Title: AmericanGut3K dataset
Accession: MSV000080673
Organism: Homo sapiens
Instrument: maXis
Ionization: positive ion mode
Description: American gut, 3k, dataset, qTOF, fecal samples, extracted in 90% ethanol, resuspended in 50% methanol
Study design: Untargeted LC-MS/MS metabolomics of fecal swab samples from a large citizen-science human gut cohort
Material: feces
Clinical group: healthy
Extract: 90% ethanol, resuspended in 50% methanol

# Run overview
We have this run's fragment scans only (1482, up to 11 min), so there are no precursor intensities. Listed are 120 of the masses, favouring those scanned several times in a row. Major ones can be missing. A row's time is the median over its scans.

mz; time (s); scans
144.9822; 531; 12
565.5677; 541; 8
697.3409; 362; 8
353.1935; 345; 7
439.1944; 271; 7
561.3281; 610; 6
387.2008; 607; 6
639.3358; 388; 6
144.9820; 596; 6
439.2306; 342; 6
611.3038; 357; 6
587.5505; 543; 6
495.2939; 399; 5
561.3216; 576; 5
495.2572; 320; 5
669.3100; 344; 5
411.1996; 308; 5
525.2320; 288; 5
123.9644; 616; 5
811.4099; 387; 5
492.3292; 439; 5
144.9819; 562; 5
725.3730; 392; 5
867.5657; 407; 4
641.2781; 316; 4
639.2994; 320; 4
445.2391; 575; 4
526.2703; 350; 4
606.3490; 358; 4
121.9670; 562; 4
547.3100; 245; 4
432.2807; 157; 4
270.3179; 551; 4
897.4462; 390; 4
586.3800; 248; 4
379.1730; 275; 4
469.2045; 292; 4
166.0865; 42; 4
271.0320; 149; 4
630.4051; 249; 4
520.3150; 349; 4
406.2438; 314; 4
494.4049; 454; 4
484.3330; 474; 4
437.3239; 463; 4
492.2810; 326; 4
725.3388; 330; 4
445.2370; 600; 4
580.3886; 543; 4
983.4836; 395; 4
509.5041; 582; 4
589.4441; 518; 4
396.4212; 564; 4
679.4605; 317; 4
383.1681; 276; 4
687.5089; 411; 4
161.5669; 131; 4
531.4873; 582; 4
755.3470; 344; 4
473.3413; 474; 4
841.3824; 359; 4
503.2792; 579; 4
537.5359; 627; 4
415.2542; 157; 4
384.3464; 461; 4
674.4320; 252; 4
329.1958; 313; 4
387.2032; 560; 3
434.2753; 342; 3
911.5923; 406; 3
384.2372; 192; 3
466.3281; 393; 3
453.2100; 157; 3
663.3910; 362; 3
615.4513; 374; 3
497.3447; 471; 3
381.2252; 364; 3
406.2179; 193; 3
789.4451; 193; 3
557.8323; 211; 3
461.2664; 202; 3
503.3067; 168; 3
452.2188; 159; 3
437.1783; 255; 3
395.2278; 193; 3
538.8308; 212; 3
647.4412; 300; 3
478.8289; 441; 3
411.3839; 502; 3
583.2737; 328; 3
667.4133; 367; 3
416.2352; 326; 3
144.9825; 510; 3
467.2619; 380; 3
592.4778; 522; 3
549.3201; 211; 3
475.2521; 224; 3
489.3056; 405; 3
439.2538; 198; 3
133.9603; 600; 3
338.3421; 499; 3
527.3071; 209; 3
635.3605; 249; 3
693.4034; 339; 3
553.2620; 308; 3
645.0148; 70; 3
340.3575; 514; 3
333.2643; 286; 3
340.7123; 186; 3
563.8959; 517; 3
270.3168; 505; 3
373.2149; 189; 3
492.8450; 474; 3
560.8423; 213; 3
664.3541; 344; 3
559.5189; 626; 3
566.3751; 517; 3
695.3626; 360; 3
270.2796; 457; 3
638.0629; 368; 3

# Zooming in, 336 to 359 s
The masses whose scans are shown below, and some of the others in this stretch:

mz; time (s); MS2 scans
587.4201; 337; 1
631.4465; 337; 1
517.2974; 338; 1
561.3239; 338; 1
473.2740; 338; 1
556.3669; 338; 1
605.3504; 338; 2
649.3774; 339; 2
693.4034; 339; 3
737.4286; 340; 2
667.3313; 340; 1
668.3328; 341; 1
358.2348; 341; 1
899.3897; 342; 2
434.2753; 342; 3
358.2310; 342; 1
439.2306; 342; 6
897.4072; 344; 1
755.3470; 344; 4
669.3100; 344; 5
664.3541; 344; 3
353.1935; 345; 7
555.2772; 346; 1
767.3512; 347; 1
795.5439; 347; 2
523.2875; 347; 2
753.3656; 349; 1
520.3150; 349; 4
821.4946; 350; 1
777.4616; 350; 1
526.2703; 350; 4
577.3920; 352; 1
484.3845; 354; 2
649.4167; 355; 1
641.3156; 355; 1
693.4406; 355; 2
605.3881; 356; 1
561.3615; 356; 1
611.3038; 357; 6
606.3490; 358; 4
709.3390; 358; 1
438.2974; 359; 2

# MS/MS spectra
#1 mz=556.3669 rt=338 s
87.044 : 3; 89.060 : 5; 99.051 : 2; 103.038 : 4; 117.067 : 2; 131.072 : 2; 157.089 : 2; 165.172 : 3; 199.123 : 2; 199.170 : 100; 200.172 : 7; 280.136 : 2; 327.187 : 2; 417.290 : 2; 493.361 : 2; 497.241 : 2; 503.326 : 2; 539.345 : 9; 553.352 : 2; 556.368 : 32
Likely CCCCCCCCCC(=O)OCCOCCOCCOCCOCCOCCOCCOCC(=O)O (C26H50O11, [M+NH4]+). Confidence 0.75. Class: Carboxylic acids and derivatives.
Chance of each structure for C26H50O11 [M+NH4]+: CCCCCCCCCC(=O)OCCOCCOCCOCCOCCOCCOCCOCC(=O)O, p=75%; none of these, p=25%
Assigned peaks: m/z 89.060 C4H9O2+; m/z 103.038 C4H7O3+ (*CCOCC(=O)O); m/z 199.170 C12H23O2+ (*CCOC(=O)CCCCCCCCC); m/z 539.345 C26H51O11+ (loss of NH3); m/z 556.368 C26H54NO11+ (precursor)

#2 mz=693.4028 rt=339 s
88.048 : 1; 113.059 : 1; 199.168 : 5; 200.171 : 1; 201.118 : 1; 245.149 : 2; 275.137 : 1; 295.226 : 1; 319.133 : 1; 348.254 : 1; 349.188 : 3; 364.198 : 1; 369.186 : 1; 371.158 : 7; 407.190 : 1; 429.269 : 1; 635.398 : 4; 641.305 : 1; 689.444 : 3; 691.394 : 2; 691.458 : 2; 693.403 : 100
Tentative composition C32H62NaO14+. This ion alone may not settle the call.

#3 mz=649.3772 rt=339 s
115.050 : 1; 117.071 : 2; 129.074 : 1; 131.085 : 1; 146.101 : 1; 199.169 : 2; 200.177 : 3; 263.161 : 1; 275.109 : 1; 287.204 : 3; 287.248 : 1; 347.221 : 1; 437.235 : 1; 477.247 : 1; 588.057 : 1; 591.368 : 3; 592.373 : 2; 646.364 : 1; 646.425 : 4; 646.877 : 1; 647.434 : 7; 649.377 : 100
Tentative composition C30H58NaO13+. This scan alone may not settle the call.

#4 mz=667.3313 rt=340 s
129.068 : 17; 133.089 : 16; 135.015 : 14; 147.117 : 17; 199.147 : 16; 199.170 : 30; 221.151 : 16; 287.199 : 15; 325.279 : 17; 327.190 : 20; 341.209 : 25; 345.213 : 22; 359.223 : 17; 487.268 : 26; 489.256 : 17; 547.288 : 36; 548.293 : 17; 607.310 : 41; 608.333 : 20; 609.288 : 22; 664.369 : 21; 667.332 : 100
Tentative composition C32H52NaO13+. This scan alone may not settle the call. Confidence 0.79.
Assigned peaks: m/z 147.117 C11H15+; m/z 199.170 C12H23O2+; m/z 221.151 C12H22NaO2+; m/z 287.199 C19H27O2+; m/z 327.190 C19H28NaO3+; m/z 359.223 C22H31O4+; m/z 487.268 C26H40NaO7+; m/z 489.256 C20H41O13+; m/z 667.332 C32H52NaO13+ (precursor)

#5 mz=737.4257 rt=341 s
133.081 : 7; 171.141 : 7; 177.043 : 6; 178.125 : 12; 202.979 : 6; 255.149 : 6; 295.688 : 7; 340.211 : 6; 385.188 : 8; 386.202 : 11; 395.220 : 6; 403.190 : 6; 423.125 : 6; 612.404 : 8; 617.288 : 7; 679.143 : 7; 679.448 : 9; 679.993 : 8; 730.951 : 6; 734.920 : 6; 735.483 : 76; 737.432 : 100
Tentative composition C34H66NaO15+. This ion alone may not settle the call.

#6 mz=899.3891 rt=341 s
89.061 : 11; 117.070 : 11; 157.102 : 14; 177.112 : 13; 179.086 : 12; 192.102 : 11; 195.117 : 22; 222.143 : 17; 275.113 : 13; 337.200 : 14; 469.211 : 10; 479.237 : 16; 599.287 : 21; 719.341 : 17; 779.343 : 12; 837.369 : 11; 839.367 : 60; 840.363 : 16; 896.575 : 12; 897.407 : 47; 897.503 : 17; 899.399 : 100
Tentative composition C41H64NaO20+. This scan alone may not settle the call. Confidence 0.79.
Assigned peaks: m/z 89.061 C4H9O2+; m/z 117.070 C9H9+; m/z 177.112 C8H17O4+; m/z 179.086 C14H11+; m/z 195.117 C15H15+; m/z 275.113 C12H19O7+

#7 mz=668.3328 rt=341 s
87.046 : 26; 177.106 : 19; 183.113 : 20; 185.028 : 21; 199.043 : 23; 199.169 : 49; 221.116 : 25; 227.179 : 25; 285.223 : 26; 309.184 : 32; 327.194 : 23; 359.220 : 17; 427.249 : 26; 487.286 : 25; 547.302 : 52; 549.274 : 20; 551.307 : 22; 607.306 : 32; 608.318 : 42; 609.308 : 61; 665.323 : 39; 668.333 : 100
Tentative composition C32H52NaO13+. The selected precursor is its M+1 isotope peak.

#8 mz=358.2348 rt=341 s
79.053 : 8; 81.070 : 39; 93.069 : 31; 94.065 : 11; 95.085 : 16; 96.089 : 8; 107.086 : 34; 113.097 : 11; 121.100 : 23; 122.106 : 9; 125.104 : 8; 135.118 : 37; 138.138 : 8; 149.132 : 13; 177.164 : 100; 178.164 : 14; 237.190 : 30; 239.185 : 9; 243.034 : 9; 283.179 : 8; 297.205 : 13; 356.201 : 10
Low-mass fragments fit 149.132 C11H17+, 107.086 C8H11+, 95.085 C7H11+, 94.065 C6H8N+, 93.069 C7H9+, 81.070 C6H9+.

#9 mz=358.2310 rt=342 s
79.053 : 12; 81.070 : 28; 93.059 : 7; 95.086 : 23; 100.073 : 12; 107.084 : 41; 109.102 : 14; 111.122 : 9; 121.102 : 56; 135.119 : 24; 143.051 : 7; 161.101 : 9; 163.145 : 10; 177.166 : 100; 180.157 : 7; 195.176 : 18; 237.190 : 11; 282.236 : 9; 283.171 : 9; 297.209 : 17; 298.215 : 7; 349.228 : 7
Tentative composition C21H32N3S+. This scan alone may not settle the call. Some main peaks are unassigned, so the spectrum may be mixed.

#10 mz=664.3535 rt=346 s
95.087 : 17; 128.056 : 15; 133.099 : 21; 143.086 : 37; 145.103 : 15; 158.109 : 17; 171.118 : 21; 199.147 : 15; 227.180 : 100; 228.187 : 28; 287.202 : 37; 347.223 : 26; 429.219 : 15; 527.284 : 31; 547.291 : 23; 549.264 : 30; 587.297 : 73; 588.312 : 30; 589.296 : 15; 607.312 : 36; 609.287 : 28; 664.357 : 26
Tentative composition C31H54NO14+. This ion alone may not settle the call.

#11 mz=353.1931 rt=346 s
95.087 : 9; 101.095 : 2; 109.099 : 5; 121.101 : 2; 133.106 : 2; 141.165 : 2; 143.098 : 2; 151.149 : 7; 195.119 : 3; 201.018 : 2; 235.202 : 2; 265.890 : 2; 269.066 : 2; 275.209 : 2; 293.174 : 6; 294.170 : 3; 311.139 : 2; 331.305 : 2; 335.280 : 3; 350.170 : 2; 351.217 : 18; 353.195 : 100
Tentative composition C17H30NaO6+.

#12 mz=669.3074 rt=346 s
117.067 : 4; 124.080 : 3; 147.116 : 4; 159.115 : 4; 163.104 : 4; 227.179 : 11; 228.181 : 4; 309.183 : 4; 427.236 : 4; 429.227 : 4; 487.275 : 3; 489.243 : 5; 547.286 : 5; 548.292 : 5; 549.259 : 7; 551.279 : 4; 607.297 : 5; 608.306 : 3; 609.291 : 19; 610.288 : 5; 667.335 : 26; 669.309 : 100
Tentative composition C31H50NaO14+. This scan alone may not settle the call. Confidence 0.83.
Assigned peaks: m/z 147.116 C11H15+; m/z 227.179 C17H23+; m/z 487.275 C21H43O12+; m/z 489.243 C25H38NaO8+; m/z 548.292 C28H45NaO9+•; m/z 551.279 C27H44NaO10+; m/z 607.297 C28H47O14+ (loss of C3H3Na); m/z 608.306 C28H48O14+•; m/z 669.309 C31H50NaO14+ (precursor)

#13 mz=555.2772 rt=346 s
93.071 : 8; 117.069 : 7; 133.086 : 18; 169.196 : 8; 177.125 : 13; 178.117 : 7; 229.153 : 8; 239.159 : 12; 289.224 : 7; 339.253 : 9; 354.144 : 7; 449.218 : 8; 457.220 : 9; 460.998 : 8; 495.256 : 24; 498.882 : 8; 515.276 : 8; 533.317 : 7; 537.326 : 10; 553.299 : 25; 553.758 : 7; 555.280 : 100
Tentative composition C26H44NaO11+. This scan alone may not settle the call.

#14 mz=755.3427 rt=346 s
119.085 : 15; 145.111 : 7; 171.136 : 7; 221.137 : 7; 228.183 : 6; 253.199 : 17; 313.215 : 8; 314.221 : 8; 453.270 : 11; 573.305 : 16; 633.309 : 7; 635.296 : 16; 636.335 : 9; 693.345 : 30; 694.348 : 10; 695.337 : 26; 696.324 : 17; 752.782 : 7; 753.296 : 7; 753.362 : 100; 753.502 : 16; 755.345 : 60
Tentative composition C35H56NaO16+. This ion alone may not settle the call.

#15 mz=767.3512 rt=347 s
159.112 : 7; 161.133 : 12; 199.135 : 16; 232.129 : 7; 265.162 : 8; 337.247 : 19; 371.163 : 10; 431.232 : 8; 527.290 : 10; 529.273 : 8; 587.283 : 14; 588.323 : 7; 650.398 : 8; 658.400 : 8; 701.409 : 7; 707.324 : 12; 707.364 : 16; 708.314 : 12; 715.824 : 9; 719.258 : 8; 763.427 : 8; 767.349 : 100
Tentative composition C36H56NaO16+. This scan alone may not settle the call.

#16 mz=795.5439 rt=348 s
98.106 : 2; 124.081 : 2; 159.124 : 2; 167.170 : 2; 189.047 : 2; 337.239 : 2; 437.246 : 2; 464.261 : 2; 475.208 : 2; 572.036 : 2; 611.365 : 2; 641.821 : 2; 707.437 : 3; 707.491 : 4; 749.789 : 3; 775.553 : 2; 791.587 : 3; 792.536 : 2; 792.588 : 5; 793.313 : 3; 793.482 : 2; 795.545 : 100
Tentative composition C39H80NaO14+. This ion alone may not settle the call.

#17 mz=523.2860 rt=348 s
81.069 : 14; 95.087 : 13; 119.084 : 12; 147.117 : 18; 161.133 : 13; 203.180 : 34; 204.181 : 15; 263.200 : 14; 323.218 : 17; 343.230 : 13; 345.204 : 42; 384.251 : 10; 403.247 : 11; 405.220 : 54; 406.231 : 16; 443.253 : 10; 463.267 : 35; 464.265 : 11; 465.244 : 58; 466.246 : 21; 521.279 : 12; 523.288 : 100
Likely formula C26H44O9 ([M+Na]+, ion C26H44NaO9+). Confidence 0.82.
Assigned peaks: m/z 81.069 C6H9+; m/z 147.117 C11H15+; m/z 161.133 C12H17+; m/z 203.180 C15H23+; m/z 263.200 C17H27O2+; m/z 323.218 C17H32NaO4+; m/z 345.204 C19H30NaO4+; m/z 384.251 C21H36O6+•; m/z 406.231 C21H35NaO6+•; m/z 463.267 C24H40NaO7+ (loss of C2H4O2); m/z 465.244 C23H38NaO8+ (loss of C3H6O); m/z 523.288 C26H44NaO9+ (precursor)

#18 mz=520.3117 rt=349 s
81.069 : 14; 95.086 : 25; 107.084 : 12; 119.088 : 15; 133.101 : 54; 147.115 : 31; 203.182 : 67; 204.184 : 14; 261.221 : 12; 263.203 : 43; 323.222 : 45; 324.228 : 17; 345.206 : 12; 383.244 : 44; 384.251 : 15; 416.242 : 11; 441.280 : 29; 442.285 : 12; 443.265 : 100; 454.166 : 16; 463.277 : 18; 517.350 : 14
The ion is C25H46NO10+. This scan alone may not settle the call. Confidence 0.92.
Assigned peaks: m/z 81.069 C6H9+; m/z 95.086 C7H11+; m/z 261.221 C18H29O+; m/z 323.222 C19H31O4+; m/z 383.244 C21H35O6+; m/z 384.251 C24H34NO3+; m/z 416.242 C24H34NO5+; m/z 443.265 C23H39O8+ (loss of C2H7NO2)

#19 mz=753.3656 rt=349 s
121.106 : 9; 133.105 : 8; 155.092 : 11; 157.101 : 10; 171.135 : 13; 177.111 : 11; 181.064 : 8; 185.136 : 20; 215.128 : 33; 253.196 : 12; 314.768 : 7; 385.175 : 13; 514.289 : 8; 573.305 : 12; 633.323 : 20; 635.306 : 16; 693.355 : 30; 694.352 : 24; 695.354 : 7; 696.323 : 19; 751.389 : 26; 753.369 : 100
Tentative composition C36H58NaO15+. This scan alone may not settle the call.

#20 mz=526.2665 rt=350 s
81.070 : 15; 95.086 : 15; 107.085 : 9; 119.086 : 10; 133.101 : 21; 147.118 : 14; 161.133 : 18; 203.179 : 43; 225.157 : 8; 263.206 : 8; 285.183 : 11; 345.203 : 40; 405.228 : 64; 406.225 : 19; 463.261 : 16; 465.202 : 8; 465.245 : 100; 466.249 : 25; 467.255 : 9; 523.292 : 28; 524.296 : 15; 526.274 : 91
Low-mass fragments fit 161.133 C12H17+, 119.086 C9H11+, 107.085 C8H11+, 95.086 C7H11+, 81.070 C6H9+.

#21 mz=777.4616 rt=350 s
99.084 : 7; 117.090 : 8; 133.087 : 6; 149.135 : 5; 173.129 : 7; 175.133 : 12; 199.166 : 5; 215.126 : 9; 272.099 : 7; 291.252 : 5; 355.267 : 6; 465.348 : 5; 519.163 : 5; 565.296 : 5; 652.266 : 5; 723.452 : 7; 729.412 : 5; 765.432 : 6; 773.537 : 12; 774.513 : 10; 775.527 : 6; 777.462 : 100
Tentative composition C37H70NaO15+. This ion alone may not settle the call.

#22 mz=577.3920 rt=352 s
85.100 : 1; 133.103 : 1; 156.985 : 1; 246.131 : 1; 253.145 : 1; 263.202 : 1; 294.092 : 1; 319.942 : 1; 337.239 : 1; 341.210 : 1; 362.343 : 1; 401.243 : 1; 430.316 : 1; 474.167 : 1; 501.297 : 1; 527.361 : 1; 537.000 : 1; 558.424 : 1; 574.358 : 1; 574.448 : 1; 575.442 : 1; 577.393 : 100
Tentative composition C28H58NaO10+. This ion alone may not settle the call.

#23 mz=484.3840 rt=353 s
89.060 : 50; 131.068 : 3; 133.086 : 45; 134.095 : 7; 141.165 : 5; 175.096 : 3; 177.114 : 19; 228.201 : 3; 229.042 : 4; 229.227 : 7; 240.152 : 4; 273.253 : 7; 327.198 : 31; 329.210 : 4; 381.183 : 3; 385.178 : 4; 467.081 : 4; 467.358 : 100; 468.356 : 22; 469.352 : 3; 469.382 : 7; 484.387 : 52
Tentative composition C24H54NO8+. This scan alone may not settle the call. Confidence 0.70.
Chance of each structure for C24H50O8 [M+NH4]+: CCCCCCCCCCOCCOCCOCCOCCOCCOCCOCCO, p=24%; none of these, p=76%
Assigned peaks: m/z 89.060 C4H9O2+; m/z 177.114 C11H15NO+•; m/z 467.358 C24H51O8+ (loss of NH3); m/z 484.387 C24H54NO8+ (precursor)

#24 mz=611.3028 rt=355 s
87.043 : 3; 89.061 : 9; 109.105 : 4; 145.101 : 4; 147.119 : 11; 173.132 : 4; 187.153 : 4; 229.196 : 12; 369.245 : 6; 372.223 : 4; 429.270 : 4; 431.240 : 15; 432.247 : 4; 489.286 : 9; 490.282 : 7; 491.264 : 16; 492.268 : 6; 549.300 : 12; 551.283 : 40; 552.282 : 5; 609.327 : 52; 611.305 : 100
Tentative composition C29H48NaO12+. This scan alone may not settle the call. Confidence 0.79.
Assigned peaks: m/z 145.101 C11H13+; m/z 173.132 C13H17+; m/z 369.245 C17H37O8+; m/z 429.270 C19H41O10+; m/z 431.240 C23H36NaO6+; m/z 489.286 C28H41O7+; m/z 491.264 C27H39O8+; m/z 549.300 C28H46NaO9+ (loss of CH2O3); m/z 611.305 C29H48NaO12+ (precursor)

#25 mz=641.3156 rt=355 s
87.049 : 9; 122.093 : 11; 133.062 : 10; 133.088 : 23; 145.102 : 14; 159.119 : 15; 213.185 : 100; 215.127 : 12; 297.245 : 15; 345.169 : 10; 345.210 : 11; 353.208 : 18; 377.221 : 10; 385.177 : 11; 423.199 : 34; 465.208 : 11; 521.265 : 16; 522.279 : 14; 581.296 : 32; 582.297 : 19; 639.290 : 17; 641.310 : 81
Mass differences fit C2H4O2 to 581.296.

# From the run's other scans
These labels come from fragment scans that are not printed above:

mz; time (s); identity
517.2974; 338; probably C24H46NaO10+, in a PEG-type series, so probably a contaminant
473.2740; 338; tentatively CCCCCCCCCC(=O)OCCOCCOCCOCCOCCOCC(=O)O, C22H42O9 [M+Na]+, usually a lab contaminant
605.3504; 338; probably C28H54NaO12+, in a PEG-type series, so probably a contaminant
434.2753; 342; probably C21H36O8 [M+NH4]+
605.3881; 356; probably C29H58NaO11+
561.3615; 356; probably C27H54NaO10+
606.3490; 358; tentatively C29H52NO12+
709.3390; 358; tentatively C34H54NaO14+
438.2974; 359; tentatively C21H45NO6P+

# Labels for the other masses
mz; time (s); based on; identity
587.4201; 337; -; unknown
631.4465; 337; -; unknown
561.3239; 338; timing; probably [M+Na]+ of the molecule that gives 556.3669 (likely CCCCCCCCCC(=O)OCCOCCOCCOCCOCCOCCOCCOCC(=O)O), usually a lab contaminant
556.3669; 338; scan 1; likely CCCCCCCCCC(=O)OCCOCCOCCOCCOCCOCCOCCOCC(=O)O, C26H50O11 [M+NH4]+, usually a lab contaminant
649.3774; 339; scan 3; tentatively C30H58NaO13+, in a PEG-type series, so probably a contaminant
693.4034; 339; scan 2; tentatively C32H62NaO14+, in a PEG-type series, so probably a contaminant
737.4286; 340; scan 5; tentatively C34H66NaO15+, in a PEG-type series, so probably a contaminant
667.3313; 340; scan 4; tentatively C32H52NaO13+
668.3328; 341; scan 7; perhaps an isotope peak of C32H52NaO13+
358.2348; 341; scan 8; unknown
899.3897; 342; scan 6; tentatively C41H64NaO20+
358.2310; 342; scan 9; tentatively C21H32N3S+ (the spectrum may be mixed)
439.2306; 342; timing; probably [M+Na]+ of the molecule that gives 434.2753 (C21H36O8)
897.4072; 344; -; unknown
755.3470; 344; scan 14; tentatively C35H56NaO16+
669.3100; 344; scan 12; tentatively C31H50NaO14+
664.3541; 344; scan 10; tentatively C31H54NO14+
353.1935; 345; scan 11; tentatively C17H30NaO6+
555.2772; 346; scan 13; tentatively C26H44NaO11+
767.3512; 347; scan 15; tentatively C36H56NaO16+
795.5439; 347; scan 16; tentatively C39H80NaO14+
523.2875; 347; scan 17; probably C26H44O9 [M+Na]+
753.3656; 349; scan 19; tentatively C36H58NaO15+
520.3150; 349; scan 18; probably C25H46NO10+
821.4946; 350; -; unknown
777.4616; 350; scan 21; tentatively C37H70NaO15+
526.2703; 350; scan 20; unknown
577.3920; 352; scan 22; tentatively C28H58NaO10+
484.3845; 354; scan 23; tentatively C24H54NO8+
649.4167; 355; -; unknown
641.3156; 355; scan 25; unknown
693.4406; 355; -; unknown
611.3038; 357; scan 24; tentatively C29H48NaO12+

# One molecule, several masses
- At 338 s, 2 masses probably come from one molecule, likely CCCCCCCCCC(=O)OCCOCCOCCOCCOCCOCCOCCOCC(=O)O (C26H50O11), usually a lab contaminant: 556.3669 [M+NH4]+ and 561.3239 [M+Na]+.
- At 342 s, 2 masses probably come from one molecule, C21H36O8: 434.2753 [M+NH4]+ and 439.2306 [M+Na]+.